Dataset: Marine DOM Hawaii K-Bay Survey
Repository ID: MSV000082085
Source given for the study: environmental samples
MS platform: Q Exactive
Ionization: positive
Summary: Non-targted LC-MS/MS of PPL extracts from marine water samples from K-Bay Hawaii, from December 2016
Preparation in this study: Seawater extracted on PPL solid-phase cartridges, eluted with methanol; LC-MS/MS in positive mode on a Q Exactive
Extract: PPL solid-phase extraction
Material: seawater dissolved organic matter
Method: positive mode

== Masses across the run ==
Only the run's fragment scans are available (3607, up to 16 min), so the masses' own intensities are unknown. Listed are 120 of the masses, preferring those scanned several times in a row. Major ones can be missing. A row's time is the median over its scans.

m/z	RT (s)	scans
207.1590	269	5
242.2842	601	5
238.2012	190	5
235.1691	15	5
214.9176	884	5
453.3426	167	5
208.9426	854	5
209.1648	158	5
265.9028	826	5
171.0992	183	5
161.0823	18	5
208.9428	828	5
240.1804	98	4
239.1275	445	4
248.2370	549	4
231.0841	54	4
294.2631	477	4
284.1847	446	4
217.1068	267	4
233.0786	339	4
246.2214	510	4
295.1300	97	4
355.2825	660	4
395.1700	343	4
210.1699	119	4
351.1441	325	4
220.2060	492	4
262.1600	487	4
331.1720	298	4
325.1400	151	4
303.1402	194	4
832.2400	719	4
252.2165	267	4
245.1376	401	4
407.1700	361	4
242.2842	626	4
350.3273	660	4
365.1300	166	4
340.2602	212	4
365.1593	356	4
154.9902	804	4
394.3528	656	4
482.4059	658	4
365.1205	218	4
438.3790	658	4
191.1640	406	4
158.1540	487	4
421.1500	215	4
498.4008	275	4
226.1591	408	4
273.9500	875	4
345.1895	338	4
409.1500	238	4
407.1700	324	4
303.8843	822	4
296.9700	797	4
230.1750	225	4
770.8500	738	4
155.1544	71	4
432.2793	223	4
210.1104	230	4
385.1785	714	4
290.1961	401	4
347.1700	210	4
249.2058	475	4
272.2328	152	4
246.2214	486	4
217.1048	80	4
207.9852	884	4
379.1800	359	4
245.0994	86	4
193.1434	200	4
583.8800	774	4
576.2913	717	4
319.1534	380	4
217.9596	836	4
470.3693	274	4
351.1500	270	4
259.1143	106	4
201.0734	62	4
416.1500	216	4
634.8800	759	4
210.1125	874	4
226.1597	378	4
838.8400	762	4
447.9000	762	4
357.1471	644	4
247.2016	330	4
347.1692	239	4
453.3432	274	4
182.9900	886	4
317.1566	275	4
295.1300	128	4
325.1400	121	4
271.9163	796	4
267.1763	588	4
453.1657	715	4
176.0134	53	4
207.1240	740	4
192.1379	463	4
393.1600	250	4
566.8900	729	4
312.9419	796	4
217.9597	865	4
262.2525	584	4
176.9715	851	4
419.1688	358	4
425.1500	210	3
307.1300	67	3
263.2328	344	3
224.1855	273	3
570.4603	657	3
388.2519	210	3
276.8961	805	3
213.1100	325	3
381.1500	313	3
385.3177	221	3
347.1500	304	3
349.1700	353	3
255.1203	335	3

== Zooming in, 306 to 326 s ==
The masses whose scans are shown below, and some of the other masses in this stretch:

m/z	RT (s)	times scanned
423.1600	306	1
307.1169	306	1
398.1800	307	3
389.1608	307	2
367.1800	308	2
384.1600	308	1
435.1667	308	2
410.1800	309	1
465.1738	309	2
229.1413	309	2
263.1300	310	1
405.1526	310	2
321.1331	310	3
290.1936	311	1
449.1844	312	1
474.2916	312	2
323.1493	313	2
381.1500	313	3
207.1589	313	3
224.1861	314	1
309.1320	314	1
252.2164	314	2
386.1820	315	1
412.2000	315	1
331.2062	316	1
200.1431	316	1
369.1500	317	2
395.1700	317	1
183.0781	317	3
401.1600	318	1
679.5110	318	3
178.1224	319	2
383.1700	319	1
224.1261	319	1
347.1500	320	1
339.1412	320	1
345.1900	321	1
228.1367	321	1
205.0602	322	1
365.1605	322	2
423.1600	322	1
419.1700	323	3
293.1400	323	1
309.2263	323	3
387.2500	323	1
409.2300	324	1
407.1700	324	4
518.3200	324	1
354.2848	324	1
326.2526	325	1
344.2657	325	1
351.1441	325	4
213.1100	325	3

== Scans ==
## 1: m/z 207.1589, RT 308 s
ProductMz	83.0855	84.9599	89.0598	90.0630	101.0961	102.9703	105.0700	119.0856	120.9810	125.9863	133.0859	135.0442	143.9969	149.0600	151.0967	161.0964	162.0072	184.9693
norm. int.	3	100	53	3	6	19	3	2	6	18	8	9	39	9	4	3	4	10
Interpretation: Composition C10H23O4+; not identified further. This scan alone may not settle the call. Some main peaks are unassigned, so the spectrum may be mixed.

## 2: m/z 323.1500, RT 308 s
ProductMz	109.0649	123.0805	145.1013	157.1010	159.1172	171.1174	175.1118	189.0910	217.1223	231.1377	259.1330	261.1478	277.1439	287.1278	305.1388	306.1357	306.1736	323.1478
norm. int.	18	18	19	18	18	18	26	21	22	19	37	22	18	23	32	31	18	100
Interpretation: C17H23O6+; most likely C17H22O6 as [M+H]+. No structure assigned. This scan alone may not settle the call.
Fragment ions: 109.0649 = C7H9O+; 123.0805 = C8H11O+; 145.1013 = C11H13+; 157.1010 = C12H13+; 159.1172 = C12H15+; 171.1174 = C13H15+; 175.1118 = C12H15O+; 189.0910 = C12H13O2+; 217.1223 = C14H17O2+; 231.1377 = C15H19O2+ (loss of C2H4O4); 259.1330 = C16H19O3+ (loss of CH2O2 + H2O); 261.1478 = C16H21O3+ (loss of CH2O3); 277.1439 = C16H21O4+ (loss of CH2O2); 287.1278 = C17H19O4+ (loss of 2 H2O); 305.1388 = C17H21O5+ (loss of H2O); 323.1478 = C17H23O6+ (precursor)

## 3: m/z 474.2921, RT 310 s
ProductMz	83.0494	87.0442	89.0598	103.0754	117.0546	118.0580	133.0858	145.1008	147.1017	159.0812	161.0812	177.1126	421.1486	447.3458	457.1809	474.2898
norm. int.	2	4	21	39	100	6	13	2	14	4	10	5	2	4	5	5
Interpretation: [M+NH4]+ of C20H40O11; best candidate, uncertain: COCCOCCOCCOCCOCCOCCOCCOCCOCC(=O)OC. Class: Carboxylic acids and derivatives.
Possible structures for C20H40O11 [M+NH4]+ (probability): COCCOCCOCCOCCOCCOCCOCCOCCOCC(=O)OC (0.65); COCCOCCOCCOCCOCCOCCOCCOCCOCCC(=O)O (0.05); something else (0.30)
Fragment ions: 87.0442 = C4H7O2+; 89.0598 = C4H9O2+; 103.0754 = C5H11O2+; 117.0546 = C5H9O3+; 133.0858 = C6H13O3+; 147.1017 = C7H15O3+; 161.0812 = C7H13O4+; 177.1126 = C8H17O4+; 474.2898 = C20H44NO11+ (precursor)

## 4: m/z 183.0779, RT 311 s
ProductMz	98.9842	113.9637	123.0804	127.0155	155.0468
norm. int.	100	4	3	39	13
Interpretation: [M+H]+ of C6H15O4P: Triethyl phosphate, CCOP(=O)(OCC)OCC. Class: Organic phosphoric acids and derivatives.
Possible structures for C6H15O4P [M+H]+ (probability): Triethyl phosphate, CCOP(=O)(OCC)OCC (0.98); something else (0.02)
Fragment ions: 98.9842 = H4O4P+ (loss of C6H12); 127.0155 = C2H8O4P+ (loss of C4H8); 155.0468 = C4H12O4P+ (loss of C2H4)

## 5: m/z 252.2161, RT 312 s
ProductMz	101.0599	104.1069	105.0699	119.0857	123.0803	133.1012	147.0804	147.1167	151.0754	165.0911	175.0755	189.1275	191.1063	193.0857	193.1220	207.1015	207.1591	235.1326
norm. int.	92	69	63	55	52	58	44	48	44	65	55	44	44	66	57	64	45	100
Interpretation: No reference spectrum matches. Formula: undetermined. Precursor loses C2H7N to 207.1591. By mass alone: 104.1069 C5H14NO+. Often a marker: 104.1069 (choline); isomers are possible.

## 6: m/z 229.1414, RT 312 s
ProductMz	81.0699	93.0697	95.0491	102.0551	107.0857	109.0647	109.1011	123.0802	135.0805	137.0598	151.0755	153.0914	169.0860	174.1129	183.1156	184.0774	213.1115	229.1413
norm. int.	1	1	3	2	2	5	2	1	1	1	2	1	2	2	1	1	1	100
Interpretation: Likely Triethylene glycol monobutyl ether, CCCCOCCOCCOCCO (C10H22O4, [M+Na]+). This ion alone may not settle the call.
Fragment ions: 81.0699 = C6H9+; 93.0697 = C7H9+; 95.0491 = C6H7O+; 107.0857 = C8H11+; 109.0647 = C7H9O+; 109.1011 = C8H13+; 123.0802 = C8H11O+; 229.1413 = C10H22NaO4+ (precursor)

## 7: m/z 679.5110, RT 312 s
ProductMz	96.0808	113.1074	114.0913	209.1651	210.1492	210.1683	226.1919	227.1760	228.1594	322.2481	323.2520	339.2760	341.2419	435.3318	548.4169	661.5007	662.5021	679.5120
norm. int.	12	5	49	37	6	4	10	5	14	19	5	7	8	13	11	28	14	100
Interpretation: Composition C36H67N6O6+; not identified further. Class: Lactams. This scan alone may not settle the call.
Fragment ions: 96.0808 = C6H10N+; 113.1074 = C6H13N2+; 114.0913 = C6H12NO+; 209.1651 = C12H21N2O+; 210.1492 = C12H20NO2+; 226.1919 = C12H24N3O+; 227.1760 = C12H23N2O2+; 228.1594 = C12H22NO3+; 322.2481 = C18H32N3O2+; 339.2760 = C18H35N4O2+; 548.4169 = C30H54N5O4+; 661.5007 = C36H65N6O5+ (loss of H2O); 679.5120 = C36H67N6O6+ (precursor)

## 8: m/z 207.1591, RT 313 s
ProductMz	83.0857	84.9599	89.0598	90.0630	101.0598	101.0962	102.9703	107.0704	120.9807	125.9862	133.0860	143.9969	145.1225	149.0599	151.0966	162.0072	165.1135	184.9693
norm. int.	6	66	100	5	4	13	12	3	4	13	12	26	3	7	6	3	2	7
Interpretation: Elutes with scan 6, and together they fit one molecule, C10H22O4, as [M+Na]+ there and [M+H]+ here. So this ion is probably C10H23O4+.
Fragment ions: 83.0857 = C6H11+; 89.0598 = C4H9O2+; 101.0598 = C5H9O2+; 101.0962 = C6H13O+; 133.0860 = C6H13O3+ (loss of C4H10O); 151.0966 = C6H15O4+ (loss of C4H8)

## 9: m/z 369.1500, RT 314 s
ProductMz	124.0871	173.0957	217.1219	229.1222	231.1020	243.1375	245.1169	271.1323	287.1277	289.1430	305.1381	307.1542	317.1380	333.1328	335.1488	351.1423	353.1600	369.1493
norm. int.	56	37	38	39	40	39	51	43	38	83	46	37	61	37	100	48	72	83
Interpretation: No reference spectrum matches. Formula: undetermined.

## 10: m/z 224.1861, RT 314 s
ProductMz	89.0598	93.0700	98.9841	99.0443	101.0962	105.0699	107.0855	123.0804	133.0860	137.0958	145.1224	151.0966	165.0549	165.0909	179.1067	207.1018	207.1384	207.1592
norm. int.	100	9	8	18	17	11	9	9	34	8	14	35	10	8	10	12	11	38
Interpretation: Elutes with scan 6, and together they fit one molecule, C10H22O4, as [M+Na]+ there and [M+NH4]+ here. Likely Triethylene glycol monobutyl ether, CCCCOCCOCCOCCO (C10H22O4, [M+NH4]+). Class: Organooxygen compounds.
Possible structures for C10H22O4 [M+NH4]+ (probability): Triethylene glycol monobutyl ether, CCCCOCCOCCOCCO (0.86); something else (0.14)
Fragment ions: 89.0598 = C4H9O2+ (piece *CCOCCO); 93.0700 = C7H9+; 99.0443 = C5H7O2+; 101.0962 = C6H13O+ (piece *CCOCCCC); 105.0699 = C8H9+; 107.0855 = C8H11+; 123.0804 = C8H11O+; 145.1224 = C8H17O2+ (piece *CCOCCOCCCC); 151.0966 = C6H15O4+ (piece *OCCOCCOCCO); 207.1592 = C10H23O4+ (loss of NH3)

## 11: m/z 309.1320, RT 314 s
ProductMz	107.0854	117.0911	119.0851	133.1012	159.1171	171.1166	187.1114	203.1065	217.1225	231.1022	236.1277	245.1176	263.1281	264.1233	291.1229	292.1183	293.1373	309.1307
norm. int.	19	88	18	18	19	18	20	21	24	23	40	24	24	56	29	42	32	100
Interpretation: Reads as calcium adduct ion (CaC10H25N2O6+).

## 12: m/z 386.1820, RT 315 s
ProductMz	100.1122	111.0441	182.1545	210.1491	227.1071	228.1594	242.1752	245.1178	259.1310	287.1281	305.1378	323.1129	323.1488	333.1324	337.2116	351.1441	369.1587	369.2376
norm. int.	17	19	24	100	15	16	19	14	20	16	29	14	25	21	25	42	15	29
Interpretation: Composition C18H28NO8+; not identified further.
Fragment ions: 111.0441 = C6H7O2+; 182.1545 = C11H20NO+; 210.1491 = C12H20NO2+; 227.1071 = C15H15O2+; 228.1594 = C12H22NO3+; 242.1752 = C13H24NO3+; 245.1178 = C15H17O3+; 287.1281 = C17H19O4+; 305.1378 = C17H21O5+; 323.1129 = C16H19O7+; 323.1488 = C17H23O6+ (loss of CH5NO2); 333.1324 = C18H21O6+ (loss of 2 H2O + NH3); 351.1441 = C18H23O7+ (loss of H2O + NH3)

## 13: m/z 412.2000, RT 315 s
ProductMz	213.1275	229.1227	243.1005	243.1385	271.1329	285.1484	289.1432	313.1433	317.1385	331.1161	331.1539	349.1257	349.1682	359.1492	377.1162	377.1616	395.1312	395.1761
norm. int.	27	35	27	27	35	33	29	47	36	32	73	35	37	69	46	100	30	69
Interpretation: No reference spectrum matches. Formula: undetermined. Precursor loses H2O + NH3 to 377.1616.

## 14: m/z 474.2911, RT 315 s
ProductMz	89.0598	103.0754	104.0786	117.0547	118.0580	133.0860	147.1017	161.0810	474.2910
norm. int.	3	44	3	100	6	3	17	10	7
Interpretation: [M+NH4]+ of C20H40O11; best candidate, uncertain: COCCOCCOCCOCCOCCOCCOCCOCCOCC(=O)OC. Class: Carboxylic acids and derivatives.
Possible structures for C20H40O11 [M+NH4]+ (probability): COCCOCCOCCOCCOCCOCCOCCOCCOCC(=O)OC (0.68); COCCOCCOCCOCCOCCOCCOCCOCCOCCC(=O)O (0.05); something else (0.27)
Fragment ions: 103.0754 = C5H11O2+; 117.0547 = C5H9O3+; 147.1017 = C7H15O3+; 161.0810 = C7H13O4+; 474.2910 = C20H44NO11+ (precursor)

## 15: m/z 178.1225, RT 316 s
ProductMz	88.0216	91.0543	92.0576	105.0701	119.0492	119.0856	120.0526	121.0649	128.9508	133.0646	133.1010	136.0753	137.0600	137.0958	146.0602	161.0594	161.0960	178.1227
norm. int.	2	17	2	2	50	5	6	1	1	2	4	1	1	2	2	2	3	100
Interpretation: Composition C11H16NO+; not identified further.
Fragment ions: 91.0543 = C7H7+ (loss of C4H9NO); 119.0492 = C8H7O+ (loss of C3H9N); 119.0856 = C9H11+ (loss of C2H5NO); 133.1010 = C10H13+ (loss of CH3NO); 137.0958 = C9H13O+ (loss of C2H3N); 161.0960 = C11H13O+ (loss of NH3); 178.1227 = C11H16NO+ (precursor)

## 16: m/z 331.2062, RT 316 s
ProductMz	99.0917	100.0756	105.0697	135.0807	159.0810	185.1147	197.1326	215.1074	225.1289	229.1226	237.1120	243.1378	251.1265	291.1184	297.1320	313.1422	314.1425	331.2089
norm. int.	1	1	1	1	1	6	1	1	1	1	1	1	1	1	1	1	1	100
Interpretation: Best ion formula, uncertain: C15H32NaO6+. This ion alone may not settle the call.

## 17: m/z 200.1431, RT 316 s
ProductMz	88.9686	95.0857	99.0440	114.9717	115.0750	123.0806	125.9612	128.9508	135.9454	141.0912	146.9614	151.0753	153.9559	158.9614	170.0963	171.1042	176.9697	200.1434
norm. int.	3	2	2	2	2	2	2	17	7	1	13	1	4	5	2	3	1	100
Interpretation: Reads as inorganic or metal-containing ion.

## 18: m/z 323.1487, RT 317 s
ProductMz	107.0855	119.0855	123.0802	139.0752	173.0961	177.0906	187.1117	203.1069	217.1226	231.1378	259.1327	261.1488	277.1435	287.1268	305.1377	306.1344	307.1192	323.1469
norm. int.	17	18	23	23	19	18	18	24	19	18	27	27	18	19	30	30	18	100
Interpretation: C17H23O6+; most likely C17H22O6 as [M+H]+. No structure assigned.
Fragment ions: 107.0855 = C8H11+; 119.0855 = C9H11+; 123.0802 = C8H11O+; 139.0752 = C8H11O2+; 173.0961 = C12H13O+; 177.0906 = C11H13O2+; 187.1117 = C13H15O+; 203.1069 = C13H15O2+; 217.1226 = C14H17O2+; 231.1378 = C15H19O2+ (loss of C2H4O4); 259.1327 = C16H19O3+ (loss of CH2O2 + H2O); 261.1488 = C16H21O3+ (loss of CH2O3); 277.1435 = C16H21O4+ (loss of CH2O2); 287.1268 = C17H19O4+ (loss of 2 H2O); 305.1377 = C17H21O5+ (loss of H2O); 307.1192 = C16H19O6+ (loss of CH4); 323.1469 = C17H23O6+ (precursor)

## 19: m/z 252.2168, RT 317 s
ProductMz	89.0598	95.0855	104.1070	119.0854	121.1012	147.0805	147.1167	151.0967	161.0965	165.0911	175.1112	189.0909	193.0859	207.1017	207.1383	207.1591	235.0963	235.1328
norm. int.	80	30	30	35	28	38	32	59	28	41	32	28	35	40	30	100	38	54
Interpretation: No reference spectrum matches. Formula: undetermined. Precursor loses C2H7N to 207.1591. By mass alone: 104.1070 C5H14NO+. Often a marker: 104.1070 (choline); isomers are possible.

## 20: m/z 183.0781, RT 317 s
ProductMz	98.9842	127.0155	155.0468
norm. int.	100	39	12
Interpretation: Likely Triethyl phosphate, CCOP(=O)(OCC)OCC or a close isomer (C6H15O4P, [M+H]+). Class: Organic phosphoric acids and derivatives.
Possible structures for C6H15O4P [M+H]+ (probability): Triethyl phosphate, CCOP(=O)(OCC)OCC (0.49); something else (0.51)
Fragment ions: 98.9842 = H4O4P+ (loss of C6H12); 127.0155 = C2H8O4P+ (loss of C4H8); 155.0468 = C4H12O4P+ (loss of C2H4)

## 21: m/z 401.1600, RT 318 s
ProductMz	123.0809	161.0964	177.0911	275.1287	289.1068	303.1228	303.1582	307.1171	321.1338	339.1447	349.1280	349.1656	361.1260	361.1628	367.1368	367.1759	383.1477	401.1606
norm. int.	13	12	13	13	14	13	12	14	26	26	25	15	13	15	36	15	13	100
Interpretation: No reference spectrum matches. Formula: undetermined. By mass alone: 123.0809 C8H11O+.

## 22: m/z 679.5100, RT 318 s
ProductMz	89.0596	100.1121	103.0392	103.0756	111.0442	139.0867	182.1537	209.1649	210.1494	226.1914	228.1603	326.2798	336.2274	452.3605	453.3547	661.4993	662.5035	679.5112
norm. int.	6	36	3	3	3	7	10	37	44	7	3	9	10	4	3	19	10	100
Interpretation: [M+H]+ of C36H66N6O6; a weak lead is O=C1CCCCC(=O)NCCCCCCNC(=O)CCCCC(=O)NCCCCCCNC(=O)CCCCC(=O)NCCCCCCN1 or something close to it. Class: Lactams.
Possible structures for C36H66N6O6 [M+H]+ (probability): O=C1CCCCC(=O)NCCCCCCNC(=O)CCCCC(=O)NCCCCCCNC(=O)CCCCC(=O)NCCCCCCN1 (0.35); something else (0.65)
Fragment ions: 100.1121 = C6H14N+; 103.0392 = C4H7O3+; 103.0756 = C5H11O2+; 111.0442 = C6H7O2+; 139.0867 = C7H11N2O+; 182.1537 = C11H20NO+; 209.1649 = C12H21N2O+; 210.1494 = C12H20NO2+; 226.1914 = C12H24N3O+; 228.1603 = C12H22NO3+; 326.2798 = C18H36N3O2+; 336.2274 = C18H30N3O3+; 452.3605 = C24H46N5O3+; 661.4993 = C36H65N6O5+ (loss of H2O); 679.5112 = C36H67N6O6+ (precursor)

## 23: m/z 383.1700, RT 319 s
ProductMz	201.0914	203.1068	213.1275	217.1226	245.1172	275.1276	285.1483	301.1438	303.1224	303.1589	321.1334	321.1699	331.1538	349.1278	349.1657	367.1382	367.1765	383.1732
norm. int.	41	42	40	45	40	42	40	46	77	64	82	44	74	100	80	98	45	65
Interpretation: C19H27O8+; most likely C19H26O8 as [M+H]+. No structure assigned.
Fragment ions: 201.0914 = C13H13O2+; 203.1068 = C13H15O2+; 213.1275 = C15H17O+; 217.1226 = C14H17O2+; 245.1172 = C15H17O3+; 275.1276 = C16H19O4+; 285.1483 = C18H21O3+; 301.1438 = C18H21O4+; 303.1224 = C17H19O5+; 303.1589 = C18H23O4+ (loss of CH4O4); 321.1334 = C17H21O6+ (loss of C2H6O2); 321.1699 = C18H25O5+ (loss of CH2O3); 349.1278 = C18H21O7+; 367.1382 = C18H23O8+ (loss of CH4); 383.1732 = C19H27O8+ (precursor)

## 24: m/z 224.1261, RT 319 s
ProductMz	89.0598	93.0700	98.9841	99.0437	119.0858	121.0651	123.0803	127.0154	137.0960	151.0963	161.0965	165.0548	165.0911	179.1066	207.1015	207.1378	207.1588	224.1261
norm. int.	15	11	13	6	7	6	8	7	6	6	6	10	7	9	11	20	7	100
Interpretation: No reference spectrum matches. Formula: undetermined. By mass alone: 89.0598 C4H9O2+. Often a marker: 89.0598 (polyethylene glycol unit); isomers are possible.

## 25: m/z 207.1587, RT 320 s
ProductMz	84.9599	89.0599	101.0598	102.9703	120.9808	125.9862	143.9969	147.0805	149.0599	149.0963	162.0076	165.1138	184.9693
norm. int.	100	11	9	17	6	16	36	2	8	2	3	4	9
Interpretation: Appears at about the same time as scan 6, and the two masses fit one molecule, C10H22O4, as [M+Na]+ there and [M+H]+ here. The ion is then C10H23O4+.

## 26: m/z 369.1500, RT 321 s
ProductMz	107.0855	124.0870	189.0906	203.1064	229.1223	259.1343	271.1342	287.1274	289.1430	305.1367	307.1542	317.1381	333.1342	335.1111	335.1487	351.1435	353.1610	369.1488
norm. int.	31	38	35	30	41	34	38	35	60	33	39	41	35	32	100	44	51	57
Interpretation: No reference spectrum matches. Formula: undetermined. By mass alone: 107.0855 C8H11+.

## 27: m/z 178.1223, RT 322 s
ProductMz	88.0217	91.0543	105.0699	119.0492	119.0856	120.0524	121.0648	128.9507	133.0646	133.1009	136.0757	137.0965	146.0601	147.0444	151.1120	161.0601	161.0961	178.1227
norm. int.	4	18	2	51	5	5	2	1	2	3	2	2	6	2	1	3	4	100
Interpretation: Composition C11H16NO+; not identified further.
Fragment ions: 91.0543 = C7H7+ (loss of C4H9NO); 105.0699 = C8H9+ (loss of C3H7NO); 119.0492 = C8H7O+ (loss of C3H9N); 119.0856 = C9H11+ (loss of C2H5NO); 133.1009 = C10H13+ (loss of CH3NO); 136.0757 = C8H10NO+ (loss of C3H6); 161.0961 = C11H13O+ (loss of NH3); 178.1227 = C11H16NO+ (precursor)

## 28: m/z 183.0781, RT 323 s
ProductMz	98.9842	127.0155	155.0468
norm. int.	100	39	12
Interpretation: Likely Triethyl phosphate, CCOP(=O)(OCC)OCC or a close isomer (C6H15O4P, [M+H]+). Class: Organic phosphoric acids and derivatives.
Possible structures for C6H15O4P [M+H]+ (probability): Triethyl phosphate, CCOP(=O)(OCC)OCC (0.49); something else (0.51)
Fragment ions: 98.9842 = H4O4P+ (loss of C6H12); 127.0155 = C2H8O4P+ (loss of C4H8); 155.0468 = C4H12O4P+ (loss of C2H4)

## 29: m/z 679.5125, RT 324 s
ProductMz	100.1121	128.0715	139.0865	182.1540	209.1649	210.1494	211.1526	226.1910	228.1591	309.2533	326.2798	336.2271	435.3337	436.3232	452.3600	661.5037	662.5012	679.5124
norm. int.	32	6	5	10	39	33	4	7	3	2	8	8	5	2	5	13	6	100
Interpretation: C36H67N6O6+; most likely C36H66N6O6 as [M+H]+. No structure assigned. Class: Lactams. This scan alone may not settle the call.
Possible structures for C36H66N6O6 [M+H]+ (probability): O=C1CCCCC(=O)NCCCCCCNC(=O)CCCCC(=O)NCCCCCCNC(=O)CCCCC(=O)NCCCCCCN1 (0.29); something else (0.71)
Fragment ions: 100.1121 = C6H14N+; 128.0715 = C6H10NO2+; 139.0865 = C7H11N2O+; 182.1540 = C11H20NO+; 209.1649 = C12H21N2O+; 210.1494 = C12H20NO2+; 226.1910 = C12H24N3O+; 228.1591 = C12H22NO3+; 309.2533 = C18H33N2O2+; 326.2798 = C18H36N3O2+; 336.2271 = C18H30N3O3+; 435.3337 = C24H43N4O3+; 452.3600 = C24H46N5O3+; 661.5037 = C36H65N6O5+ (loss of H2O); 679.5124 = C36H67N6O6+ (precursor)

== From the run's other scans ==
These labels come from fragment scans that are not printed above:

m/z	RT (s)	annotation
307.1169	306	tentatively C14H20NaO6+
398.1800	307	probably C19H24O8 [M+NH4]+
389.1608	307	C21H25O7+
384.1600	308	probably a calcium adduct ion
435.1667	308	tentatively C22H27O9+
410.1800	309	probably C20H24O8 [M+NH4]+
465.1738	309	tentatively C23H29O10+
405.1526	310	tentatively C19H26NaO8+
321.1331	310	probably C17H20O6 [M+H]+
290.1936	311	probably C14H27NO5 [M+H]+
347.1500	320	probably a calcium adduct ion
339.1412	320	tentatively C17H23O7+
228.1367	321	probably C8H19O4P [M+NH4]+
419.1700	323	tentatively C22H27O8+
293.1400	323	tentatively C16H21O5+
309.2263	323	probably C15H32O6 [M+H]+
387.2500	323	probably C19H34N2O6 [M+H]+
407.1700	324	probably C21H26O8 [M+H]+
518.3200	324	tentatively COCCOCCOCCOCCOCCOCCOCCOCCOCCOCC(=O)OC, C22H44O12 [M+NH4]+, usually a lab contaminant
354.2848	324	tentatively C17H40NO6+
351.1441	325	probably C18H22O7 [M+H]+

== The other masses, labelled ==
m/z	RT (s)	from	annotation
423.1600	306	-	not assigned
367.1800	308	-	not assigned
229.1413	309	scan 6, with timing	probably [M+Na]+ of the molecule that gives 224.1861 (likely Triethylene glycol monobutyl ether), usually a lab contaminant
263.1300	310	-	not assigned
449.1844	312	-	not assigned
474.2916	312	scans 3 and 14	tentatively COCCOCCOCCOCCOCCOCCOCCOCCOCC(=O)OC, C20H40O11 [M+NH4]+, usually a lab contaminant
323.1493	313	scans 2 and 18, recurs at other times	probably C17H22O6 [M+H]+ (perhaps background, or a peak's tail)
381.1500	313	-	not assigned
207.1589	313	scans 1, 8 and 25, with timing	probably [M+H]+ of the molecule that gives 224.1861 (likely Triethylene glycol monobutyl ether), usually a lab contaminant
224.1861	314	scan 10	likely Triethylene glycol monobutyl ether, C10H22O4 [M+NH4]+, usually a lab contaminant
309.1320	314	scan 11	probably a calcium adduct ion
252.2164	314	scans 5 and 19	not assigned
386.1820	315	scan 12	C18H28NO8+
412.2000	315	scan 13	not assigned
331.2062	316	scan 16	tentatively C15H32NaO6+
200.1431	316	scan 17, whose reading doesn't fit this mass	not assigned
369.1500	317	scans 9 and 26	not assigned
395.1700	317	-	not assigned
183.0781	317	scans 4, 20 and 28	Triethyl phosphate, C6H15O4P [M+H]+, usually a lab contaminant
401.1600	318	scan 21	not assigned
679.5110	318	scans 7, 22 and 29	tentatively O=C1CCCCC(=O)NCCCCCCNC(=O)CCCCC(=O)NCCCCCCNC(=O)CCCCC(=O)NCCCCCCN1 or an isomer, C36H66N6O6 [M+H]+, usually a lab contaminant
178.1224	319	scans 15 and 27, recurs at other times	C11H16NO+ (perhaps background, or a peak's tail)
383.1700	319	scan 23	probably C19H26O8 [M+H]+
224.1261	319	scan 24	not assigned
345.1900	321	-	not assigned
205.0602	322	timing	probably [M+Na]+ of the molecule that gives 183.0781 (Triethyl phosphate), usually a lab contaminant
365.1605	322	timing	probably [M+H-H2O]+ of the molecule that gives 383.1700 (C19H26O8)
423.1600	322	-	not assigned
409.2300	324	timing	probably [M+Na]+ of the molecule that gives 387.2500 (C19H34N2O6)
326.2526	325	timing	probably [M+NH4]+ of the molecule that gives 309.2263 (C15H32O6)
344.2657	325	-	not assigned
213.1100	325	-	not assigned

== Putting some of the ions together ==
- At 314 s, 3 masses probably come from one molecule, likely Triethylene glycol monobutyl ether (C10H22O4), usually a lab contaminant: 224.1861 [M+NH4]+, 207.1589 [M+H]+ and 229.1413 [M+Na]+.
- At 317 s, 2 masses probably come from one molecule, Triethyl phosphate (C6H15O4P), usually a lab contaminant: 183.0781 [M+H]+ and 205.0602 [M+Na]+.
- At 319 s, 2 masses probably come from one molecule, C19H26O8: 383.1700 [M+H]+ and 365.1605 [M+H-H2O]+.
- At 323 s, 2 masses probably come from one molecule, C15H32O6: 309.2263 [M+H]+ and 326.2526 [M+NH4]+.
- At 323 s, 2 masses probably come from one molecule, C19H34N2O6: 387.2500 [M+H]+ and 409.2300 [M+Na]+.